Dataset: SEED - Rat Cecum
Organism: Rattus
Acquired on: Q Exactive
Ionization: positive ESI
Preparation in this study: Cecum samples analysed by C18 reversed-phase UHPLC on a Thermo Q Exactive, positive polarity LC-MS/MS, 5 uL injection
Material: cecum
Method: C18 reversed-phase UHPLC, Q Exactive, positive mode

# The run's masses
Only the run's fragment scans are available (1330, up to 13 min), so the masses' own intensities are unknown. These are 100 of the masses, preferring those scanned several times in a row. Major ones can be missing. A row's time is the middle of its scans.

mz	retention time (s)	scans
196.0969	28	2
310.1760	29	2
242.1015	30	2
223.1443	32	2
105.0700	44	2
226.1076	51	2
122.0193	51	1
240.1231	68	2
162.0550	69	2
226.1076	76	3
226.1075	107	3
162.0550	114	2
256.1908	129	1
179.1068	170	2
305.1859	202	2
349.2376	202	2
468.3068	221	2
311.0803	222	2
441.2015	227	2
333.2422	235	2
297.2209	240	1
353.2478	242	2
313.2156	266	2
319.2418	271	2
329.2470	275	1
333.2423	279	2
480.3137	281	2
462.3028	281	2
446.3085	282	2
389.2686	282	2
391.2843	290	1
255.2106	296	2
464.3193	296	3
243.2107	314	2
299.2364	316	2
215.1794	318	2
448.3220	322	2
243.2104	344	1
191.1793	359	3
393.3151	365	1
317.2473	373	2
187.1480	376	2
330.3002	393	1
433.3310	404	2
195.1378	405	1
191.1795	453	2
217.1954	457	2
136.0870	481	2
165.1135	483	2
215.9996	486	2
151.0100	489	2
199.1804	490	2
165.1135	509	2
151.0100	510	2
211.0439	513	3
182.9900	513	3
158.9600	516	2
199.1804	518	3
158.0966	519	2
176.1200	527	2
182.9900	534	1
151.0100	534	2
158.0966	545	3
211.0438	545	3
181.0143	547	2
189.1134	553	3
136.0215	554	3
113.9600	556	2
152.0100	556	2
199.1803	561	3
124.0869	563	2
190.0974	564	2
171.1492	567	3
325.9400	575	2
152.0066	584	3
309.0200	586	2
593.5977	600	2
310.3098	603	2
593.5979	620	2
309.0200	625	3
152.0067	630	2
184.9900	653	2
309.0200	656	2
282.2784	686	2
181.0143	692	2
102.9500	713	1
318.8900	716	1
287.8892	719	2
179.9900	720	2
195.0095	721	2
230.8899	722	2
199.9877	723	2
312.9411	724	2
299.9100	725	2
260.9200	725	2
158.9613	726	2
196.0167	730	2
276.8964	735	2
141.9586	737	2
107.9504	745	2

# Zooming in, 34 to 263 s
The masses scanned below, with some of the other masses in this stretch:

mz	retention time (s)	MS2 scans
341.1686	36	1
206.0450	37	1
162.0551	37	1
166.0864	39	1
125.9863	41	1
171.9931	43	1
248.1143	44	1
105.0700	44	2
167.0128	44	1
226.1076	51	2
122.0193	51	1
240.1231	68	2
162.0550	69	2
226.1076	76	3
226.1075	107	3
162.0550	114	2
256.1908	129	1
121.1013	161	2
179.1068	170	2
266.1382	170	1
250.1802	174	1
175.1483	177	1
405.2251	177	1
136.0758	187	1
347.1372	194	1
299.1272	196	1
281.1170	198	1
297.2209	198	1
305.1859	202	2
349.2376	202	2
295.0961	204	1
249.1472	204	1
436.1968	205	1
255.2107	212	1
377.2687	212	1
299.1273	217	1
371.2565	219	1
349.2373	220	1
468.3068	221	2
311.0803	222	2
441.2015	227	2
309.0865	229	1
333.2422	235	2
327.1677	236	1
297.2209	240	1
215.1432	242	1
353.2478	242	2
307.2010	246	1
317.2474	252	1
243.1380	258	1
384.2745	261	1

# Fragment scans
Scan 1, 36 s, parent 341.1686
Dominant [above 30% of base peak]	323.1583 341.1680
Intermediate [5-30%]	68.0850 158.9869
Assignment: Tentative composition C20H25N2OS+. Estimated probability 0.58.
Chance of each structure for C20H24N2OS [M+H]+: Cc1ccc(C(=O)Cn2c3c(sc2=N)CC2CCCCC2C3)cc1, p=12% | C=C(O)c1ccc(N(C)c2nc3c(s2)C(C)(C)C=CC3(C)C)cc1, p=4% | something else, p=84%
Peak formulas, by exact mass: 341.1680 precursor | 323.1583 C20H23N2S+ (H2O lost)

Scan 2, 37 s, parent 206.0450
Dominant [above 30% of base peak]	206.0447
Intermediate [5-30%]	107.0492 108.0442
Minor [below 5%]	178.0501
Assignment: Tentative composition C10H8NO4+. Estimated probability 0.88.
Chance of each structure for C10H7NO4 [M+H]+: xanthurenic acid, O=C(O)c1cc(O)c2cccc(O)c2n1, p=43% | something else, p=57%
Peak formulas, by exact mass: 206.0447 precursor | 178.0501 C9H8NO3+ (CO lost) | 108.0442 C6H6NO+ (C4H2O3 lost) | 107.0492 C7H7O+ (C3HNO3 lost)

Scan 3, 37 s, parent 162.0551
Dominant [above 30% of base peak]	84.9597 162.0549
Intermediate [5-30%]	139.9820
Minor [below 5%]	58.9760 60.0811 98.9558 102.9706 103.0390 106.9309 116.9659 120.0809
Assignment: Composition C9H8NO2+; not identified further.

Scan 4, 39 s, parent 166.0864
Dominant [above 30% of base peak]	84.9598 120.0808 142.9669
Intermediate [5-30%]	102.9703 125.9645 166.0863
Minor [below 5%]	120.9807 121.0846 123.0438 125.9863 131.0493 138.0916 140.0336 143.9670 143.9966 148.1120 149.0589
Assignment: Composition C9H12NO2+; not identified further. Much of the strong signal is not assigned to this ion.

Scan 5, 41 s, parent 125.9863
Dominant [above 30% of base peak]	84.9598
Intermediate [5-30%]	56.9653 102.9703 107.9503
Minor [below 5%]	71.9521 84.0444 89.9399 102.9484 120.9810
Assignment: Likely inorganic or metal-containing ion. Estimated probability 0.80.

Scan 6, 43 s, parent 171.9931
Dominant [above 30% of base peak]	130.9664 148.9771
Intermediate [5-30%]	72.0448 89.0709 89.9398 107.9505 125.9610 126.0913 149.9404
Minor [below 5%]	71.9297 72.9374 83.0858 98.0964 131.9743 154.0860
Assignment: Likely inorganic or metal-containing ion. Estimated probability 0.80.

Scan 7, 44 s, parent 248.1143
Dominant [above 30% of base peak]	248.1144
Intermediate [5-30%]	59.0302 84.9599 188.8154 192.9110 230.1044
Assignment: Tentative composition C11H14N5O2+. A better scan would help confirm this.

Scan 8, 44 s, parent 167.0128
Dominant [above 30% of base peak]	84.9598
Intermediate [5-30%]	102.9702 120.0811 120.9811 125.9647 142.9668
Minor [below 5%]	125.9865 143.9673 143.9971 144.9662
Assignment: Likely inorganic or metal-containing ion. Estimated probability 0.80.

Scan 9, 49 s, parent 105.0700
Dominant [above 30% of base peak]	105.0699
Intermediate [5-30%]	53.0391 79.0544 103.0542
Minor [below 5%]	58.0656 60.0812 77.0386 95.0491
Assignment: Composition C8H9+; not identified further. Estimated probability 1.00.
Peak formulas, by exact mass: 105.0699 precursor | 79.0544 C6H7+ (C2H2 lost) | 53.0391 C4H5+ (C4H4 lost)

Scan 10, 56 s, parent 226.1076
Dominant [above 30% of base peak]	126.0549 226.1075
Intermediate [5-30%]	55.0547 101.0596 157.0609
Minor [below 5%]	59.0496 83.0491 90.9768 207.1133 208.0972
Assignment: Tentative composition C11H16NO4+. Estimated probability 0.63.
Chance of each structure for C11H15NO4 [M+H]+: 5-(3-hydroxy-2-methyl-4-oxo-1-pyridinyl)pentanoic acid, Cc1c(O)c(=O)ccn1CCCCC(=O)O, p=35% | something else, p=65%
Peak formulas, by exact mass: 226.1075 precursor | 126.0549 C6H8NO2+ | 101.0596 C5H9O2+ | 83.0491 C5H7O+ | 55.0547 C4H7+

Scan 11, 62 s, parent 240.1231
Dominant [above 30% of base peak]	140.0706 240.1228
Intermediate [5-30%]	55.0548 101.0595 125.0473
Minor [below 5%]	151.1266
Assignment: Composition C12H18NO4+; not identified further. Estimated probability 0.99.
Chance of each structure for C12H17NO4 [M+H]+: CCc1c(O)c(=O)ccn1CCCCC(=O)O (in silico), p=17% | something else, p=83%
Peak formulas, by exact mass: 240.1228 precursor | 140.0706 C7H10NO2+ | 101.0595 C5H9O2+ | 55.0548 C4H7+

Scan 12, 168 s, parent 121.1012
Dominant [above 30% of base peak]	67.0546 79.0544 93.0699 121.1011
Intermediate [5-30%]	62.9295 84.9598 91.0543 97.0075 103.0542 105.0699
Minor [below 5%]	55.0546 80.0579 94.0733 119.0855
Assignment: Composition C9H13+; not identified further. Estimated probability 1.00.
Chance of each structure for C9H14O [M+H-H2O]+: cyclonona-2,6-dien-1-ol, OC1C=CCCC=CCC1, p=6% | nona-3,5,7-trien-2-ol, CC=CC=CC=CC(C)O, p=3% | something else, p=91%
Peak formulas, by exact mass: 121.1011 precursor | 105.0699 C8H9+ (CH4 lost) | 93.0699 C7H9+ (C2H4 lost) | 91.0543 C7H7+ (C2H6 lost) | 79.0544 C6H7+ (C3H6 lost) | 67.0546 C5H7+ (C4H6 lost)

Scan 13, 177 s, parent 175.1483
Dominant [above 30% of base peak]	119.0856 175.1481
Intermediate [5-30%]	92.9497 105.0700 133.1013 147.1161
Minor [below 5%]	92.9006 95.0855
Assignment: Composition C13H19+; not identified further. Estimated probability 1.00.
Chance of each structure for C13H20O [M+H-H2O]+: 2,5,5-trimethyl-1,3,6,7-tetrahydronaphthalen-2-ol, CC1(O)CC=C2C(=CCCC2(C)C)C1, p=12% | CC1=CC2=CC(O)CC(C)(C)C2CC1 (in silico), p=3% | something else, p=85%
Peak formulas, by exact mass: 175.1481 precursor | 147.1161 C11H15+ (C2H4 lost) | 133.1013 C10H13+ (C3H6 lost) | 119.0856 C9H11+ (C4H8 lost) | 105.0700 C8H9+ (C5H10 lost)

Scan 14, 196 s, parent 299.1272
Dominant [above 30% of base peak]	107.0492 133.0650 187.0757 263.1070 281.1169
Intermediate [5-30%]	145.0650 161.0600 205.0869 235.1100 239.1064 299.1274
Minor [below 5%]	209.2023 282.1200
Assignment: Enterolactone, C18H18O4, [M+H]+, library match (level 2). SMILES O=C1OCC(Cc2cccc(O)c2)C1Cc1cccc(O)c1.
Peak formulas, by exact mass: 299.1274 precursor | 281.1169 C18H17O3+ (H2O lost) | 263.1070 C18H15O2+ (2 H2O lost) | 239.1064 C16H15O2+ (C2H4O2 lost) | 205.0869 C12H13O3+ (C6H6O lost) | 187.0757 C12H11O2+ | 161.0600 C10H9O2+ | 145.0650 C10H9O+ | 133.0650 C9H9O+ | 107.0492 C7H7O+ from *Cc1cccc(O)c1

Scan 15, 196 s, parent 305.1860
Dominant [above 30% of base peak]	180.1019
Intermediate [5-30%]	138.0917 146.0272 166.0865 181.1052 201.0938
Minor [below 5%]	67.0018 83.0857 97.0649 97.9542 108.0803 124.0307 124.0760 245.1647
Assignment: Composition C17H25N2O3+; not identified further. Estimated probability 0.98.
Peak formulas, by exact mass: 180.1019 C10H14NO2+ | 166.0865 C9H12NO2+ | 138.0917 C8H12NO+ | 124.0760 C7H10NO+

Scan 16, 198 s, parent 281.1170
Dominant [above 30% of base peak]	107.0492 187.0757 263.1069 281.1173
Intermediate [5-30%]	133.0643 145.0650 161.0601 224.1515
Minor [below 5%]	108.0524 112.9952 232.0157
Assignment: Elutes with scan 14, and the two masses fit one molecule, C18H18O4, as [M+H]+ there and [M+H-H2O]+ here. So this ion is probably C18H17O3+.
Peak formulas, by exact mass: 281.1173 precursor | 263.1069 C18H15O2+ (H2O lost) | 187.0757 C12H11O2+ (C6H6O lost) | 161.0601 C10H9O2+ | 145.0650 C10H9O+ | 133.0643 C9H9O+ | 107.0492 C7H7O+

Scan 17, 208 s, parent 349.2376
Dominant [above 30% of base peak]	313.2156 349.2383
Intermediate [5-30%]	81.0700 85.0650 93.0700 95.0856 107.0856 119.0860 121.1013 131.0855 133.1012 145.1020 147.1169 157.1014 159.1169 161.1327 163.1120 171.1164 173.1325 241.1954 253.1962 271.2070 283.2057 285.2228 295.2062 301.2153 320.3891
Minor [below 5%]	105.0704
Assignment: Likely formula C21H32O4 ([M+H]+, ion C21H33O4+). Estimated probability 0.82.
Chance of each structure for C21H32O4 [M+H]+: CC(=O)C1CCC2C1(C)CCC1C23CCC2(O)CC(O)CCC12CO3, p=10% | CC(=O)C1CCC2(O)C1(C)CCC1C34CCC(O)CC3CCC12OC4, p=8% | CC(=O)C1CCC2C3CCC4CC(O)C(O)CC4(C)C3C(=O)CC12C, p=6% | CC(=O)C1CCC2C3CC4OCC5(CCC(O)CC45O)C3CCC12C, p=5% | Alfadolone, CC12CC(=O)C3C(CCC4CC(O)CCC43C)C1CCC2C(=O)CO, p=5% | something else, p=66%
Peak formulas, by exact mass: 349.2383 precursor | 313.2156 C21H29O2+ (2 H2O lost) | 301.2153 C20H29O2+ (CH4O2 lost) | 295.2062 C21H27O+ (3 H2O lost) | 283.2057 C20H27O+ | 241.1954 C18H25+ | 173.1325 C13H17+ | 171.1164 C13H15+ | 163.1120 C11H15O+ | 161.1327 C12H17+ | 159.1169 C12H15+ | 157.1014 C12H13+ | 147.1169 C11H15+ | 145.1020 C11H13+ | 133.1012 C10H13+ | 131.0855 C10H11+ | 121.1013 C9H13+ | 119.0860 C9H11+ | 107.0856 C8H11+ | 105.0704 C8H9+ | 95.0856 C7H11+ | 93.0700 C7H9+ | 85.0650 C5H9O+ | 81.0700 C6H9+

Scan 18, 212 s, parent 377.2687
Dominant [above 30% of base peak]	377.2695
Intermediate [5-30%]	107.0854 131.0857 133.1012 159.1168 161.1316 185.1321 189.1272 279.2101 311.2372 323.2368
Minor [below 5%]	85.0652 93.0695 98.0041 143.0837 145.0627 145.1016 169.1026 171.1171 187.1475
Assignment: Composition C23H37O4+; not identified further. Estimated probability 0.92.
Chance of each structure for C23H36O4 [M+H]+: CC(=O)C1CCC2C3CCC4CC5(CCC4(C)C3C(O)CC12C)OCCO5, p=20% | CC(=O)C1CCC2C3CC=C4CC(C(O)CO)CCC4(C)C3C(O)CC12C, p=4% | CCC1C=C2CCC3C(C(O)CC4(C)C3CCC4(O)C(=O)CO)C2(C)CC1, p=4% | something else, p=72%
Peak formulas, by exact mass: 377.2695 precursor | 323.2368 C23H31O+ (3 H2O lost) | 311.2372 C22H31O+ | 279.2101 C21H27+ | 189.1272 C13H17O+ | 187.1475 C14H19+ | 185.1321 C14H17+ | 171.1171 C13H15+ | 161.1316 C12H17+ | 159.1168 C12H15+ | 145.1016 C11H13+ | 133.1012 C10H13+ | 131.0857 C10H11+ | 107.0854 C8H11+ | 93.0695 C7H9+ | 85.0652 C5H9O+

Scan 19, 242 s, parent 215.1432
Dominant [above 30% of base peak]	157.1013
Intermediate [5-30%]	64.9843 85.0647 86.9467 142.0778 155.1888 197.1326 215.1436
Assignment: Composition C15H19O+; not identified further. Estimated probability 1.00.
Peak formulas, by exact mass: 215.1436 precursor | 197.1326 C15H17+ (H2O lost) | 157.1013 C12H13+ (C3H6O lost) | 85.0647 C5H9O+

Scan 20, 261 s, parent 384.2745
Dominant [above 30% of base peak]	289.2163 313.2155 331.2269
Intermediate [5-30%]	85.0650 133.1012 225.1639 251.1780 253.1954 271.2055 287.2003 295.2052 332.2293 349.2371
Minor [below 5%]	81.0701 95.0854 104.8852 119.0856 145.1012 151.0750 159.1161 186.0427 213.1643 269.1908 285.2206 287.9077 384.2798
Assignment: Likely formula C21H34O5 ([M+NH4]+, ion C21H38NO5+). Estimated probability 0.98.
Chance of each structure for C21H34O5 [M+NH4]+: Cortolone, CC12CCC(O)CC1CCC1C2C(=O)CC2(C)C1CCC2(O)C(O)CO, p=14% | CC(=O)C1C(O)CC2C3CC(O)C4(O)CC(O)CCC4(C)C3CCC21C, p=8% | something else, p=78%
Peak formulas, by exact mass: 349.2371 C21H33O4+ (H2O + NH3 lost) | 331.2269 C21H31O3+ (2 H2O + NH3 lost) | 313.2155 C21H29O2+ | 295.2052 C21H27O+ | 289.2163 C19H29O2+ | 287.2003 C19H27O2+ | 285.2206 C20H29O+ | 271.2055 C19H27O+ | 269.1908 C19H25O+ | 253.1954 C19H25+ | 159.1161 C12H15+ | 145.1012 C11H13+ | 133.1012 C10H13+ | 85.0650 C5H9O+ | 81.0701 C6H9+

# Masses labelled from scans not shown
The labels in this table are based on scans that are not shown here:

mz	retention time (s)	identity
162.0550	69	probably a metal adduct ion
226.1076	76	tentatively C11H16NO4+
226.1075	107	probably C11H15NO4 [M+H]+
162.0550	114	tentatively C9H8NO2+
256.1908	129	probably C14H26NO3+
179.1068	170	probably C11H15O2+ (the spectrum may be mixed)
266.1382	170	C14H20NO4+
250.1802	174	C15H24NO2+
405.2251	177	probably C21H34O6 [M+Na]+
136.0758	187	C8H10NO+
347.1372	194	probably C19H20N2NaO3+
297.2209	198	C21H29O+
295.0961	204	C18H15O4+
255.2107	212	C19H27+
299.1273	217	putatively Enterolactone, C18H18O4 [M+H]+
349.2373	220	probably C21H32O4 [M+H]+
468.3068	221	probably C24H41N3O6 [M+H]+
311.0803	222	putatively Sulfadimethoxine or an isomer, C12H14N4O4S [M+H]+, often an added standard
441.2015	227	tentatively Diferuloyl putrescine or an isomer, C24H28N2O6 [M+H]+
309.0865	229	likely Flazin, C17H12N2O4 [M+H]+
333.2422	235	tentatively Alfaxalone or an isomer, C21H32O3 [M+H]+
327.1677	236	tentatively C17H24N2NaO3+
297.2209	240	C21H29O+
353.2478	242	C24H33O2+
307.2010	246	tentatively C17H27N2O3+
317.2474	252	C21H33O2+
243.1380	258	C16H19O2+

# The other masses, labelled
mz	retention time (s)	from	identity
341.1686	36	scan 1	tentatively C20H25N2OS+
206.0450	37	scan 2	tentatively C10H8NO4+
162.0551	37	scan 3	probably C9H8NO2+
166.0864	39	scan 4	probably C9H12NO2+ (the spectrum may be mixed)
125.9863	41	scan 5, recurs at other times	probably an inorganic or metal-containing ion (perhaps background, or a peak's tail)
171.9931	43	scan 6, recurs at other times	probably an inorganic or metal-containing ion (perhaps background, or a peak's tail)
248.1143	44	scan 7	tentatively C11H14N5O2+
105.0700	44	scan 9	C8H9+
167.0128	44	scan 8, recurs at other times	probably an inorganic or metal-containing ion (perhaps background, or a peak's tail)
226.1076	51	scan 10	tentatively C11H16NO4+
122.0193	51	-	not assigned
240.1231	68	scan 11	C12H18NO4+
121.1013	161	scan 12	C9H13+
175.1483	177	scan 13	C13H19+
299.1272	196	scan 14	putatively Enterolactone, C18H18O4 [M+H]+
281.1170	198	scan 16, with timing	probably [M+H-H2O]+ of the molecule that gives 299.1272 (putatively Enterolactone)
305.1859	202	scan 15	C17H25N2O3+
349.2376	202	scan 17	probably C21H32O4 [M+H]+
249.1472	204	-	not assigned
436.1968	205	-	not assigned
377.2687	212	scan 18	C23H37O4+
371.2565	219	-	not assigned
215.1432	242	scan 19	C15H19O+
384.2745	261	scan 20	probably C21H34O5 [M+NH4]+

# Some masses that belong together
- At 196 s, 2 masses probably come from one molecule, putatively Enterolactone (C18H18O4): 299.1272 [M+H]+ and 281.1170 [M+H-H2O]+.